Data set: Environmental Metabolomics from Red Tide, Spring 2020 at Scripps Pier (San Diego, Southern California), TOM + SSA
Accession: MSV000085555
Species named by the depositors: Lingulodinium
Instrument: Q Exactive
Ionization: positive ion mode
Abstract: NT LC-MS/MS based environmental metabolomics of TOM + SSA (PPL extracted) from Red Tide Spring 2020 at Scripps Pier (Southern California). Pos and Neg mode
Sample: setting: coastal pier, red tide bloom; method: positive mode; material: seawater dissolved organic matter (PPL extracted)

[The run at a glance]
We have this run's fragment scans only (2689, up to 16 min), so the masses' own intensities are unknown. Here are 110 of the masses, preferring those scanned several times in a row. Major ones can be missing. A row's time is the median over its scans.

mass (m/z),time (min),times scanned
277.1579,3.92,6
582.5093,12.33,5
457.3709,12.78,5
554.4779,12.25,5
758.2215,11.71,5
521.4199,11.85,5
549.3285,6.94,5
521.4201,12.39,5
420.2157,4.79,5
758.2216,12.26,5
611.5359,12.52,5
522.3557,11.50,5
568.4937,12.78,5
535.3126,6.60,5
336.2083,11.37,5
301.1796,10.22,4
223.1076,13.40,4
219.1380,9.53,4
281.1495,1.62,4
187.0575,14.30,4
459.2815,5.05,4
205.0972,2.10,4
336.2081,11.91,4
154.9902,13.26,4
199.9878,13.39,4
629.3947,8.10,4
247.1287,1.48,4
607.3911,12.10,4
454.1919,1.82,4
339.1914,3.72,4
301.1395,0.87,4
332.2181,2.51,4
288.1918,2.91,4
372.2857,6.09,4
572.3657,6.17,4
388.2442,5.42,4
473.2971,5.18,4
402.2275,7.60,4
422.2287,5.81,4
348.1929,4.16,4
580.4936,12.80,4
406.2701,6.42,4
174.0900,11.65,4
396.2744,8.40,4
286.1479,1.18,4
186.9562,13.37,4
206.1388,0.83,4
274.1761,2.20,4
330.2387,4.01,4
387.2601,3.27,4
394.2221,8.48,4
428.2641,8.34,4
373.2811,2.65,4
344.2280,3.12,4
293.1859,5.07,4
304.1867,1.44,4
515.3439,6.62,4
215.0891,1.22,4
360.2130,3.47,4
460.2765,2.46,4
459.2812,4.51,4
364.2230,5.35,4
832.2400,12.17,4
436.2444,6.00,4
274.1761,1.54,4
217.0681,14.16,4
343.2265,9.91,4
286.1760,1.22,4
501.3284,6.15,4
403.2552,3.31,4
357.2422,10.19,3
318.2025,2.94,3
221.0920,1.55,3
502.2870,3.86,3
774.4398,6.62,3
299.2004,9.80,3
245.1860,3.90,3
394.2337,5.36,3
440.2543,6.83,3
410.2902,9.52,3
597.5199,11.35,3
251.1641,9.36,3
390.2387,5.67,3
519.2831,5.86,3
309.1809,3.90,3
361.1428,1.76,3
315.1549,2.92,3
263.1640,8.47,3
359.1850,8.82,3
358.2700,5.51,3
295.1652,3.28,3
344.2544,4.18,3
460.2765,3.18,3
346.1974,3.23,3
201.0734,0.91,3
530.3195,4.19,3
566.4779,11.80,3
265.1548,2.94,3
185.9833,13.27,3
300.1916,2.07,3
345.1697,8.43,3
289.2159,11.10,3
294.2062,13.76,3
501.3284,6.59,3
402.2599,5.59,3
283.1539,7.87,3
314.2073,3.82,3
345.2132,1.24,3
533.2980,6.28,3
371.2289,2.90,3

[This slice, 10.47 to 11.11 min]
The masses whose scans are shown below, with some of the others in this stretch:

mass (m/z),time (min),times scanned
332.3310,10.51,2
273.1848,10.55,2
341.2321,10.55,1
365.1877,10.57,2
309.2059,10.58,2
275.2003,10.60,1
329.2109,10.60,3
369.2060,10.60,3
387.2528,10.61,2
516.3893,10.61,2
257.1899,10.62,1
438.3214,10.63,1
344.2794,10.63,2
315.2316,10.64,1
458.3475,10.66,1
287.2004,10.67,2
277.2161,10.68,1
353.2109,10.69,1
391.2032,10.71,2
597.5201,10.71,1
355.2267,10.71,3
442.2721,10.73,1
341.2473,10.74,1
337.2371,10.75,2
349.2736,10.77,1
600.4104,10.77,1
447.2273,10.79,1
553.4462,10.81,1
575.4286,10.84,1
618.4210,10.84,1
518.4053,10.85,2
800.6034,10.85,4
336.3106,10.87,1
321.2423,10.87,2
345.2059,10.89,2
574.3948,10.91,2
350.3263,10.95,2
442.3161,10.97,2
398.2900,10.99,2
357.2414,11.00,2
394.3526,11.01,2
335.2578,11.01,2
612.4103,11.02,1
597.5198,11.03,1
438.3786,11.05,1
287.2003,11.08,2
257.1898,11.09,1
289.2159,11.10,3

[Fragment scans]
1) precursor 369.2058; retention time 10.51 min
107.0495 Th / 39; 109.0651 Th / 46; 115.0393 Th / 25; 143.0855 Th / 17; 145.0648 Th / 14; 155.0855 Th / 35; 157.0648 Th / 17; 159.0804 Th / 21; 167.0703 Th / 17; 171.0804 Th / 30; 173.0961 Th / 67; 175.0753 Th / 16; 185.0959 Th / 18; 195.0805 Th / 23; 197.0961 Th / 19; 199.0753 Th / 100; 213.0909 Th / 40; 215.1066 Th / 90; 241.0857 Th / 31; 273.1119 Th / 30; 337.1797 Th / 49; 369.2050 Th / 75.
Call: Composition C23H29O4+; not identified further. Confidence 0.93.
Peak assignments:
- 369.2050 precursor
- 337.1797 C22H25O3+ (loss of CH4O)
- 273.1119 C16H17O4+ (loss of C7H12)
- 241.0857 C15H13O3+
- 215.1066 C14H15O2+
- 213.0909 C14H13O2+
- 199.0753 C13H11O2+
- 197.0961 C14H13O+
- 195.0805 C14H11O+
- 185.0959 C13H13O+
- 175.0753 C11H11O2+
- 173.0961 C12H13O+
- 171.0804 C12H11O+
- 167.0703 C9H11O3+
- 159.0804 C11H11O+
- 157.0648 C11H9O+
- 155.0855 C12H11+
- 145.0648 C10H9O+
- 143.0855 C11H11+
- 115.0393 C5H7O3+
- 109.0651 C7H9O+
- 107.0495 C7H7O+

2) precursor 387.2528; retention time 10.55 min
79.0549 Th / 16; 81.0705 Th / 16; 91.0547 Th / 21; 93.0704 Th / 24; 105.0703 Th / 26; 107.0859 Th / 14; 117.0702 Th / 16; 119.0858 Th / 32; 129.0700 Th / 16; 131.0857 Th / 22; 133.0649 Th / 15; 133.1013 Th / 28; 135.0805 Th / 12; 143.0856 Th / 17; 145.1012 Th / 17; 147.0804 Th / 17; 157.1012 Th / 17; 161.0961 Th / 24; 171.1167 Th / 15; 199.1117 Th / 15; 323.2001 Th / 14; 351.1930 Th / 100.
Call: Composition C24H35O4+; not identified further. Confidence 0.99.
Peak assignments:
- 323.2001 C22H27O2+
- 199.1117 C14H15O+
- 171.1167 C13H15+
- 161.0961 C11H13O+
- 157.1012 C12H13+
- 147.0804 C10H11O+
- 145.1012 C11H13+
- 143.0856 C11H11+
- 135.0805 C9H11O+
- 133.1013 C10H13+
- 133.0649 C9H9O+
- 131.0857 C10H11+
- 129.0700 C10H9+
- 119.0858 C9H11+
- 117.0702 C9H9+
- 107.0859 C8H11+
- 105.0703 C8H9+
- 93.0704 C7H9+
- 91.0547 C7H7+
- 81.0705 C6H9+
- 79.0549 C6H7+

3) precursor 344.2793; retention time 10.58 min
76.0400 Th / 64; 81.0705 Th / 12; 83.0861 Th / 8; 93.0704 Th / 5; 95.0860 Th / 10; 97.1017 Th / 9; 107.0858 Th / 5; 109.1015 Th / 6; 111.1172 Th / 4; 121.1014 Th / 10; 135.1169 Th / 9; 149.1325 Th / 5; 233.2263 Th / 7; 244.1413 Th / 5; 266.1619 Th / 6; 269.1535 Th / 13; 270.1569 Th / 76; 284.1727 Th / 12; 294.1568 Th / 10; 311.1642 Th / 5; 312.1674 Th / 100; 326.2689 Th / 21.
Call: Composition C19H38NO4+; not identified further. Some main peaks are unassigned, so the spectrum may be mixed.

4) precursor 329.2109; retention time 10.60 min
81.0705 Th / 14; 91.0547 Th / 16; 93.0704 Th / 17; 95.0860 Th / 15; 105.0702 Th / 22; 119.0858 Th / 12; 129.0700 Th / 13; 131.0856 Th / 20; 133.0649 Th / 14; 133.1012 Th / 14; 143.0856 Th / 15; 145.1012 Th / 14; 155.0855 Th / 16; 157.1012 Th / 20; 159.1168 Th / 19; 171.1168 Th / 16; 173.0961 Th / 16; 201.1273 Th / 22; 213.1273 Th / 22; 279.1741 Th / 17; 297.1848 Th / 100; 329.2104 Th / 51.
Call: Composition C21H29O3+; not identified further. Confidence 1.00.
Peak assignments:
- 329.2104 precursor
- 297.1848 C20H25O2+ (loss of CH4O)
- 279.1741 C20H23O+
- 213.1273 C15H17O+
- 201.1273 C14H17O+
- 173.0961 C12H13O+
- 171.1168 C13H15+
- 159.1168 C12H15+
- 157.1012 C12H13+
- 155.0855 C12H11+
- 145.1012 C11H13+
- 143.0856 C11H11+
- 133.1012 C10H13+
- 133.0649 C9H9O+
- 131.0856 C10H11+
- 129.0700 C10H9+
- 119.0858 C9H11+
- 105.0702 C8H9+
- 95.0860 C7H11+
- 93.0704 C7H9+
- 91.0547 C7H7+
- 81.0705 C6H9+

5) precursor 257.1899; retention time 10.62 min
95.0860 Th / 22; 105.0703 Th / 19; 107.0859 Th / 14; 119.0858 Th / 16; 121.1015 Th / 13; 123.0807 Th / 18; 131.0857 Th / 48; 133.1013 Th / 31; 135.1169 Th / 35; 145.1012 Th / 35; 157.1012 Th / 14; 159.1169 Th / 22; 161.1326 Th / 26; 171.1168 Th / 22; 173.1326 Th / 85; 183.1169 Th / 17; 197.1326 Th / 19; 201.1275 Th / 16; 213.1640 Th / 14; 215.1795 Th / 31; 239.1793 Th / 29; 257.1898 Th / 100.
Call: Composition C18H25O+; not identified further. Confidence 1.00.
Peak assignments:
- 257.1898 precursor
- 239.1793 C18H23+ (loss of H2O)
- 215.1795 C16H23+ (loss of C2H2O)
- 213.1640 C16H21+ (loss of C2H4O)
- 201.1275 C14H17O+ (loss of C4H8)
- 197.1326 C15H17+ (loss of C3H8O)
- 183.1169 C14H15+ (loss of C4H10O)
- 173.1326 C13H17+ (loss of C5H8O)
- 171.1168 C13H15+ (loss of C5H10O)
- 161.1326 C12H17+ (loss of C6H8O)
- 159.1169 C12H15+ (loss of C6H10O)
- 157.1012 C12H13+
- 145.1012 C11H13+
- 135.1169 C10H15+
- 133.1013 C10H13+
- 131.0857 C10H11+
- 123.0807 C8H11O+
- 121.1015 C9H13+
- 119.0858 C9H11+
- 107.0859 C8H11+
- 105.0703 C8H9+
- 95.0860 C7H11+

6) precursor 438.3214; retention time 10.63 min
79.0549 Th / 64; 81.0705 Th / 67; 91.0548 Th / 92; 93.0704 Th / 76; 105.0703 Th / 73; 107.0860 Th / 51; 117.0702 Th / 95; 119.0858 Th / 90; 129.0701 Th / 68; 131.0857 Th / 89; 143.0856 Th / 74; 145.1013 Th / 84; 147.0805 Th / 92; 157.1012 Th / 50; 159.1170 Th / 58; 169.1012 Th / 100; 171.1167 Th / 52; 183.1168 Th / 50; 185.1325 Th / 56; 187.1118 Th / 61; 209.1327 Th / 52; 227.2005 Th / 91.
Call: Composition C25H44NO5+; not identified further. Confidence 0.99.
Peak assignments:
- 227.2005 C14H27O2+
- 209.1327 C16H17+
- 187.1118 C13H15O+
- 185.1325 C14H17+
- 183.1168 C14H15+
- 171.1167 C13H15+
- 169.1012 C13H13+
- 159.1170 C12H15+
- 157.1012 C12H13+
- 147.0805 C10H11O+
- 145.1013 C11H13+
- 143.0856 C11H11+
- 131.0857 C10H11+
- 129.0701 C10H9+
- 119.0858 C9H11+
- 117.0702 C9H9+
- 107.0860 C8H11+
- 105.0703 C8H9+
- 93.0704 C7H9+
- 91.0548 C7H7+
- 81.0705 C6H9+
- 79.0549 C6H7+

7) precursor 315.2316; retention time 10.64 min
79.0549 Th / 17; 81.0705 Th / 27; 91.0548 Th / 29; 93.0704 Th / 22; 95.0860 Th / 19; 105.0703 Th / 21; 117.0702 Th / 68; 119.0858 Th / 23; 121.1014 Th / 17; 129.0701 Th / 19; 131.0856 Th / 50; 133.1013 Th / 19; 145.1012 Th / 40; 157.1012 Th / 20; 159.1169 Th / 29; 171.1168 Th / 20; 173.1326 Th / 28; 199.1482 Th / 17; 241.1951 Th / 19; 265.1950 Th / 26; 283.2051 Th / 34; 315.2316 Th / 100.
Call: Tentatively the lipid FA 20:5;O methyl ester (C21H32O3, [M+H-H2O]+). Confidence 0.84.
Peak assignments:
- 315.2316 precursor
- 283.2051 C20H27O+ (loss of CH4O)
- 265.1950 C20H25+
- 241.1951 C18H25+ (loss of C3H6O2)
- 199.1482 C15H19+
- 173.1326 C13H17+
- 171.1168 C13H15+
- 159.1169 C12H15+
- 157.1012 C12H13+
- 145.1012 C11H13+
- 133.1013 C10H13+
- 131.0856 C10H11+
- 129.0701 C10H9+
- 121.1014 C9H13+
- 119.0858 C9H11+
- 117.0702 C9H9+
- 105.0703 C8H9+
- 95.0860 C7H11+
- 93.0704 C7H9+
- 91.0548 C7H7+
- 81.0705 C6H9+
- 79.0549 C6H7+

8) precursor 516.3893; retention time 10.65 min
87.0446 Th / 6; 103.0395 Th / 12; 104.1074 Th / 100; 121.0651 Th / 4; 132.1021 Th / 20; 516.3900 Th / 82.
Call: Likely LDGCC 18:1, CCCCCCCCC=CCCCCCCCC(=O)OCC(O)COC(OCC[N+](C)(C)C)C(=O)[O-] or a close isomer (C28H53NO7, [M+H]+). Confidence 0.76.
Possible structures for C28H53NO7 [M+H]+ (probability):
- LDGCC 18:1, CCCCCCCCC=CCCCCCCCC(=O)OCC(O)COC(OCC[N+](C)(C)C)C(=O)[O-] 18%
- none of these 82%
Peak assignments:
- 516.3900 precursor
- 132.1021 C6H14NO2+
- 121.0651 C8H9O+
- 104.1074 C5H14NO+
- 103.0395 C4H7O3+
- 87.0446 C4H7O2+

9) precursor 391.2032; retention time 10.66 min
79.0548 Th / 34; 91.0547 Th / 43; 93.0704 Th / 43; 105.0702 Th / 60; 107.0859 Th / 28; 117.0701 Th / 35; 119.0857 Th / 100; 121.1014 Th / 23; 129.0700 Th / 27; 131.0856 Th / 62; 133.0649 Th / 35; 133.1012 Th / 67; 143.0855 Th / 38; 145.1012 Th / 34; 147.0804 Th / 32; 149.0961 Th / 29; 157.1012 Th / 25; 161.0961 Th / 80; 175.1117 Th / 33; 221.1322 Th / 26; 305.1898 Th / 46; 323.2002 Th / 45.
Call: Level 4: C22H32O4P+.
Peak assignments:
- 305.1898 C22H25O+
- 221.1322 C17H17+
- 175.1117 C12H15O+
- 161.0961 C11H13O+
- 157.1012 C12H13+
- 149.0961 C10H13O+
- 147.0804 C10H11O+
- 145.1012 C11H13+
- 143.0855 C11H11+
- 133.1012 C10H13+
- 133.0649 C9H9O+
- 131.0856 C10H11+
- 129.0700 C10H9+
- 121.1014 C9H13+
- 119.0857 C9H11+
- 117.0701 C9H9+
- 107.0859 C8H11+
- 105.0702 C8H9+
- 93.0704 C7H9+
- 91.0547 C7H7+
- 79.0548 C6H7+

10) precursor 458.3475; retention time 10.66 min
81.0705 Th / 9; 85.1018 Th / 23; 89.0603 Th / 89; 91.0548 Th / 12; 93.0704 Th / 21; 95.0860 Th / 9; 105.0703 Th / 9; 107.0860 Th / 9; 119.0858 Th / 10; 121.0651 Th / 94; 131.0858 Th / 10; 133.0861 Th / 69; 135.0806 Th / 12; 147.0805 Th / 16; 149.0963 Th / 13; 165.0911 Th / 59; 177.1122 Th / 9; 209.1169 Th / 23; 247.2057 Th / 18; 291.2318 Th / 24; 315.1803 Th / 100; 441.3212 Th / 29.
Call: Ion C25H48NO6+, likely [M+NH4]+ of C25H44O6; structure open. Confidence 0.98. Class: Benzene and substituted derivatives.
Possible structures for C25H44O6 [M+NH4]+ (probability):
- CCCCCCC(C)(C)c1ccc(OCCOCCOCCOCCOCCO)cc1 28%
- CCCCCCCCCc1ccc(OCCOCCOCCOCCOCCO)cc1 14%
- none of these 58%
Peak assignments:
- 441.3212 C25H45O6+ (loss of NH3)
- 315.1803 C16H27O6+
- 247.2057 C17H27O+
- 209.1169 C12H17O3+
- 165.0911 C10H13O2+
- 149.0963 C10H13O+
- 147.0805 C10H11O+
- 135.0806 C9H11O+
- 131.0858 C10H11+
- 121.0651 C8H9O+
- 119.0858 C9H11+
- 107.0860 C8H11+
- 105.0703 C8H9+
- 95.0860 C7H11+
- 93.0704 C7H9+
- 91.0548 C7H7+
- 85.1018 C6H13+
- 81.0705 C6H9+

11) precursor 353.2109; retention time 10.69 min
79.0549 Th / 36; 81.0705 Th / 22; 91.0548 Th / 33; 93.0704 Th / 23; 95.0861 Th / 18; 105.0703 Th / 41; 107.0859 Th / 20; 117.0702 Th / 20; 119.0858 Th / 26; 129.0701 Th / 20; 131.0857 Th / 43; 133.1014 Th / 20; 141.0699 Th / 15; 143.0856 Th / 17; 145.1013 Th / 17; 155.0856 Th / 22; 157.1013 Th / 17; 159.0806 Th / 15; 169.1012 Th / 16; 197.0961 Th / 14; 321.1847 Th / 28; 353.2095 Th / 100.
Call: Losses from the precursor: CH4O to 321.1847. Low-mass fragments fit 169.1012 C13H13+, 157.1013 C12H13+, 155.0856 C12H11+, 145.1013 C11H13+, 143.0856 C11H11+, 141.0699 C11H9+, 133.1014 C10H13+, 131.0857 C10H11+, 129.0701 C10H9+, 119.0858 C9H11+, 117.0702 C9H9+, 107.0859 C8H11+, 105.0703 C8H9+, 95.0861 C7H11+, 93.0704 C7H9+, 91.0548 C7H7+. Possible markers: 91.0548 (benzyl or tropylium).

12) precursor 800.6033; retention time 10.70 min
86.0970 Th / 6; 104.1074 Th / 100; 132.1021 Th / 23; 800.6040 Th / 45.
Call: Tentative composition C48H82NO8+.
Peak assignments:
- 800.6040 precursor
- 132.1021 C6H14NO2+
- 104.1074 C5H14NO+
- 86.0970 C5H12N+

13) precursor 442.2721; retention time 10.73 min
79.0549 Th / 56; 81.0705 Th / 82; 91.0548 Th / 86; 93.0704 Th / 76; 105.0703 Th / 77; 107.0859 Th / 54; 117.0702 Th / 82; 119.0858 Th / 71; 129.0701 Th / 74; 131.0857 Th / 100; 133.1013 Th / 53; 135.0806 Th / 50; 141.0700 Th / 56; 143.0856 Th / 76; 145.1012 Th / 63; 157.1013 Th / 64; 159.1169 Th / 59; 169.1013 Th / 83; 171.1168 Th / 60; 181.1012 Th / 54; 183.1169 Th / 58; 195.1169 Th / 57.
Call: Formula candidates: C23H41NO5P+ 0.62. Top candidate: [M+H]+ of C23H40NO5P. Under C23H41NO5P+: peaks explained: 195.1169 C15H15+, 183.1169 C14H15+, 181.1012 C14H13+, 171.1168 C13H15+, 169.1013 C13H13+, 159.1169 C12H15+, 157.1013 C12H13+, 145.1012 C11H13+, 143.0856 C11H11+, 141.0700 C11H9+, 135.0806 C9H11O+, 133.1013 C10H13+, 131.0857 C10H11+, 129.0701 C10H9+, 119.0858 C9H11+, 117.0702 C9H9+, 107.0859 C8H11+, 105.0703 C8H9+, 93.0704 C7H9+, 91.0548 C7H7+, 81.0705 C6H9+, 79.0549 C6H7+.

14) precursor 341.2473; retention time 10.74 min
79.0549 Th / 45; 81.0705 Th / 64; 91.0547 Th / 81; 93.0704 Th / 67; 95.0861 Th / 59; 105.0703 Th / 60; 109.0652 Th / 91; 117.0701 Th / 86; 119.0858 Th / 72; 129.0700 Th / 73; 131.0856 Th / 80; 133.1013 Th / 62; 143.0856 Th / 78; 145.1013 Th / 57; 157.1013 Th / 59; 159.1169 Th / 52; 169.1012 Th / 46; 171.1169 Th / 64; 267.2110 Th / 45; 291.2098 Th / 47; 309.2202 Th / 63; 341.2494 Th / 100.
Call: Tentatively the lipid FA 22:6;O methyl ester (C23H34O3, [M+H-H2O]+). Confidence 0.57.
Peak assignments:
- 341.2494 precursor
- 267.2110 C20H27+ (loss of C3H6O2)
- 171.1169 C13H15+
- 169.1012 C13H13+
- 159.1169 C12H15+
- 157.1013 C12H13+
- 145.1013 C11H13+
- 143.0856 C11H11+
- 133.1013 C10H13+
- 131.0856 C10H11+
- 129.0700 C10H9+
- 119.0858 C9H11+
- 117.0701 C9H9+
- 109.0652 C7H9O+
- 105.0703 C8H9+
- 95.0861 C7H11+
- 93.0704 C7H9+
- 91.0547 C7H7+
- 81.0705 C6H9+
- 79.0549 C6H7+

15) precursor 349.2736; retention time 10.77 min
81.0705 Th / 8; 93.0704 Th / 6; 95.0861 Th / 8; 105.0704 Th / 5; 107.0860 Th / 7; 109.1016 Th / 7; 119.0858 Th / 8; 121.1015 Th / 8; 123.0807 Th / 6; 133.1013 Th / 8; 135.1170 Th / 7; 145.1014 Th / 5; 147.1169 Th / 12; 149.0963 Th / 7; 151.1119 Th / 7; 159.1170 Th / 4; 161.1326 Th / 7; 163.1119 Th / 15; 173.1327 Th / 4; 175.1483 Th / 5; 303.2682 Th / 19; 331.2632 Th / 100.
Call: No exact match. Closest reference: FA 18:2;O3 ([M+H-2H2O]+ 293.2111), shifted by +56.0626 (+C4H8). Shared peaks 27, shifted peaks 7. That gives C22H37O3+. Most simply C4H8 more (longer chain), position undetermined. The scaffold is a hypothesis.
Peak assignments:
- 331.2632 C22H35O2+ (loss of H2O)
- 303.2682 C21H35O+ (loss of CH2O2)
- 175.1483 C13H19+
- 173.1327 C13H17+
- 163.1119 C11H15O+
- 161.1326 C12H17+
- 159.1170 C12H15+
- 151.1119 C10H15O+
- 149.0963 C10H13O+
- 147.1169 C11H15+
- 145.1014 C11H13+
- 135.1170 C10H15+
- 133.1013 C10H13+
- 123.0807 C8H11O+
- 121.1015 C9H13+
- 119.0858 C9H11+
- 109.1016 C8H13+
- 107.0860 C8H11+
- 105.0704 C8H9+
- 95.0861 C7H11+
- 93.0704 C7H9+
- 81.0705 C6H9+

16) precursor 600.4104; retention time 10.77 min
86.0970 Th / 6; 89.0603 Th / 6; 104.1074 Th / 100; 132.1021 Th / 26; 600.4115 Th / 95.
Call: Composition C32H58NO9+; not identified further. Another ion of the same compound would help confirm this. Confidence 0.97.
Peak assignments:
- 600.4115 precursor
- 132.1021 C6H14NO2+
- 104.1074 C5H14NO+
- 86.0970 C5H12N+

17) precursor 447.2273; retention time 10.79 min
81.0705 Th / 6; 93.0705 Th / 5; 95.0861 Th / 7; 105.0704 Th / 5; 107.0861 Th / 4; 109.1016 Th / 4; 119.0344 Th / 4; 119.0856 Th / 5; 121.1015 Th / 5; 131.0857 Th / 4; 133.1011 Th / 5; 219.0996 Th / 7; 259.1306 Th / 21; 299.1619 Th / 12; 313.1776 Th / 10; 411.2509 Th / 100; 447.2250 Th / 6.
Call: Losses from the precursor: HCl to 411.2509. Low-mass fragments fit 121.1015 C9H13+, 119.0856 C9H11+, 95.0861 C7H11+, 81.0705 C6H9+.

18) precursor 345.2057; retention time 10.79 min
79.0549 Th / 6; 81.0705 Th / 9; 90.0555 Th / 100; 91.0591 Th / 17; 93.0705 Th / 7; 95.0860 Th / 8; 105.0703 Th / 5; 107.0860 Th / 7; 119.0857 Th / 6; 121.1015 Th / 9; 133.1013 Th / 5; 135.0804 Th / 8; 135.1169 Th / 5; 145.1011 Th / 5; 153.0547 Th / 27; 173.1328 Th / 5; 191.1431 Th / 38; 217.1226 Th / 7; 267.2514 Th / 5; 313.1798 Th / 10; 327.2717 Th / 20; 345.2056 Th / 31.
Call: Tentative composition C21H29O4+. Some main peaks are unassigned, so the spectrum may be mixed.

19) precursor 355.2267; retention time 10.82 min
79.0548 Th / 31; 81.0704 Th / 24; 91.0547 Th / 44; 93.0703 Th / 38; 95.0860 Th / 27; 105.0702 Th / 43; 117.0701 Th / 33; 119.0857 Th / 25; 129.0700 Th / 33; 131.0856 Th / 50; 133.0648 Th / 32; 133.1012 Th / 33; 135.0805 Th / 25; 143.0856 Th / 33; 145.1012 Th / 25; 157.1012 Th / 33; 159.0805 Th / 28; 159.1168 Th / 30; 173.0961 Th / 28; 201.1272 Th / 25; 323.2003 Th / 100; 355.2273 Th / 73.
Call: Composition C23H31O3+; not identified further. Confidence 1.00.
Peak assignments:
- 355.2273 precursor
- 323.2003 C22H27O2+ (loss of CH4O)
- 201.1272 C14H17O+
- 173.0961 C12H13O+
- 159.1168 C12H15+
- 159.0805 C11H11O+
- 157.1012 C12H13+
- 145.1012 C11H13+
- 143.0856 C11H11+
- 135.0805 C9H11O+
- 133.1012 C10H13+
- 133.0648 C9H9O+
- 131.0856 C10H11+
- 129.0700 C10H9+
- 119.0857 C9H11+
- 117.0701 C9H9+
- 105.0702 C8H9+
- 95.0860 C7H11+
- 93.0703 C7H9+
- 91.0547 C7H7+
- 81.0704 C6H9+
- 79.0548 C6H7+

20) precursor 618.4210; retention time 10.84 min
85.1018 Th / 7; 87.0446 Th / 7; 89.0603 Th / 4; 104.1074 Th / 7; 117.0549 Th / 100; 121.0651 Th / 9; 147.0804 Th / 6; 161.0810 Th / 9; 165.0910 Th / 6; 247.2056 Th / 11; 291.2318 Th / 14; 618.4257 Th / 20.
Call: Composition C32H60NO10+; not identified further. Confidence 0.99.
Peak assignments:
- 618.4257 precursor
- 291.2318 C19H31O2+
- 247.2056 C17H27O+
- 165.0910 C10H13O2+
- 161.0810 C7H13O4+
- 147.0804 C10H11O+
- 121.0651 C8H9O+
- 117.0549 C5H9O3+
- 89.0603 C4H9O2+
- 87.0446 C4H7O2+
- 85.1018 C6H13+

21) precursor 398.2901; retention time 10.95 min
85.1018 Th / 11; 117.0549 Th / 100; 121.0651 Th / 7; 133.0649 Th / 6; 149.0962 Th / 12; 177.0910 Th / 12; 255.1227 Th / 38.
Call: Composition C22H40NO5+; not identified further. Confidence 1.00. Class: Phenol ethers.
Peak assignments:
- 255.1227 C13H19O5+
- 177.0910 C11H13O2+
- 149.0962 C10H13O+
- 133.0649 C9H9O+
- 121.0651 C8H9O+
- 117.0549 C5H9O3+
- 85.1018 C6H13+

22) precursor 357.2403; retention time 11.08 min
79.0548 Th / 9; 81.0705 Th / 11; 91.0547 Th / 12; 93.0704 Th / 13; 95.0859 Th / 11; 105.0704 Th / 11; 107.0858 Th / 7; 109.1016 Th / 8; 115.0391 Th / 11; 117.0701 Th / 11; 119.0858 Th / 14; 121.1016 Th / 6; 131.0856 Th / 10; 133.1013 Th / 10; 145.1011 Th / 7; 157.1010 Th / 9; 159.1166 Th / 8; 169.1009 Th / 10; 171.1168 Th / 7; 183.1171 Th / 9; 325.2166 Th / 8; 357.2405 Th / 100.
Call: Composition C21H34NaO3+; not identified further. Another ion of the same compound would help confirm this. Confidence 0.98.
Peak assignments:
- 357.2405 precursor
- 183.1171 C14H15+
- 171.1168 C13H15+
- 169.1009 C13H13+
- 159.1166 C12H15+
- 157.1010 C12H13+
- 145.1011 C11H13+
- 133.1013 C10H13+
- 131.0856 C10H11+
- 121.1016 C9H13+
- 119.0858 C9H11+
- 117.0701 C9H9+
- 115.0391 C5H7O3+
- 109.1016 C8H13+
- 107.0858 C8H11+
- 105.0704 C8H9+
- 95.0859 C7H11+
- 93.0704 C7H9+
- 91.0547 C7H7+
- 81.0705 C6H9+
- 79.0548 C6H7+

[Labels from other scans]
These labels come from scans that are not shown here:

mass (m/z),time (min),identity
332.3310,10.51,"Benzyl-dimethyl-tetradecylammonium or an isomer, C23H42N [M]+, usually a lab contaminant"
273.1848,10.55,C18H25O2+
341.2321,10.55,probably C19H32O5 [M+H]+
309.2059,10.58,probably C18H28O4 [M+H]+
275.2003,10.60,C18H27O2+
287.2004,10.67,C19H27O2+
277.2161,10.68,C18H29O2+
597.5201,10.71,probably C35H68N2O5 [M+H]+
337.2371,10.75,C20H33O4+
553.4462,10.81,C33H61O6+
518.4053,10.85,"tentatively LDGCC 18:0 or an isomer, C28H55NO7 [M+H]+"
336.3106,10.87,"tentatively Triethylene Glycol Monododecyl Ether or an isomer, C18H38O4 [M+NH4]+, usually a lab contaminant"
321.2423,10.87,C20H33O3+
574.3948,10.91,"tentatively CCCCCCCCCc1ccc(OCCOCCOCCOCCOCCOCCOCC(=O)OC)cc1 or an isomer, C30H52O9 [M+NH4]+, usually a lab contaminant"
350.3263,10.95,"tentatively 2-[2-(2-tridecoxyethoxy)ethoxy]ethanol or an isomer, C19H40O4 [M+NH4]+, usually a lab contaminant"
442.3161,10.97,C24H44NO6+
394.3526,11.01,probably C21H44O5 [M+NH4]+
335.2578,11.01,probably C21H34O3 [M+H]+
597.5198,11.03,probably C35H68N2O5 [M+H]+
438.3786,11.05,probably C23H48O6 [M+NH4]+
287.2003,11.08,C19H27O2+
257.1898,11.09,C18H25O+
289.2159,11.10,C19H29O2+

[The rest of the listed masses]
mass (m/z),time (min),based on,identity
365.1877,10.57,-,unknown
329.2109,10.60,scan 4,C21H29O3+
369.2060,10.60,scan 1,C23H29O4+
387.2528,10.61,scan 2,C24H35O4+
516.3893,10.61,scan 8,"likely LDGCC 18:1 or an isomer, C28H53NO7 [M+H]+"
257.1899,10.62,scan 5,C18H25O+
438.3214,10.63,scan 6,C25H44NO5+
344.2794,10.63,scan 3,probably C19H38NO4+ (the spectrum may be mixed)
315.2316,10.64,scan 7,"tentatively FA 20:5;O methyl ester, C21H32O3 [M+H-H2O]+"
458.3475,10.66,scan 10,probably C25H44O6 [M+NH4]+
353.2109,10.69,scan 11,unknown
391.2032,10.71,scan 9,C22H32O4P+
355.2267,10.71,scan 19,C23H31O3+
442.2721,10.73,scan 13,unknown
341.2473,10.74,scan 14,"tentatively FA 22:6;O methyl ester, C23H34O3 [M+H-H2O]+"
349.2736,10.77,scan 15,C22H37O3+
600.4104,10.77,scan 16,probably C32H58NO9+
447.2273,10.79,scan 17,unknown
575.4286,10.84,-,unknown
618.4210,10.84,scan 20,C32H60NO10+
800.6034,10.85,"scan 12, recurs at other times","tentatively C48H82NO8+ (perhaps background, or a peak's tail)"
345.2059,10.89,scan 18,tentatively C21H29O4+ (the spectrum may be mixed)
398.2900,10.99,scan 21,C22H40NO5+
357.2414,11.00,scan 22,probably C21H34NaO3+
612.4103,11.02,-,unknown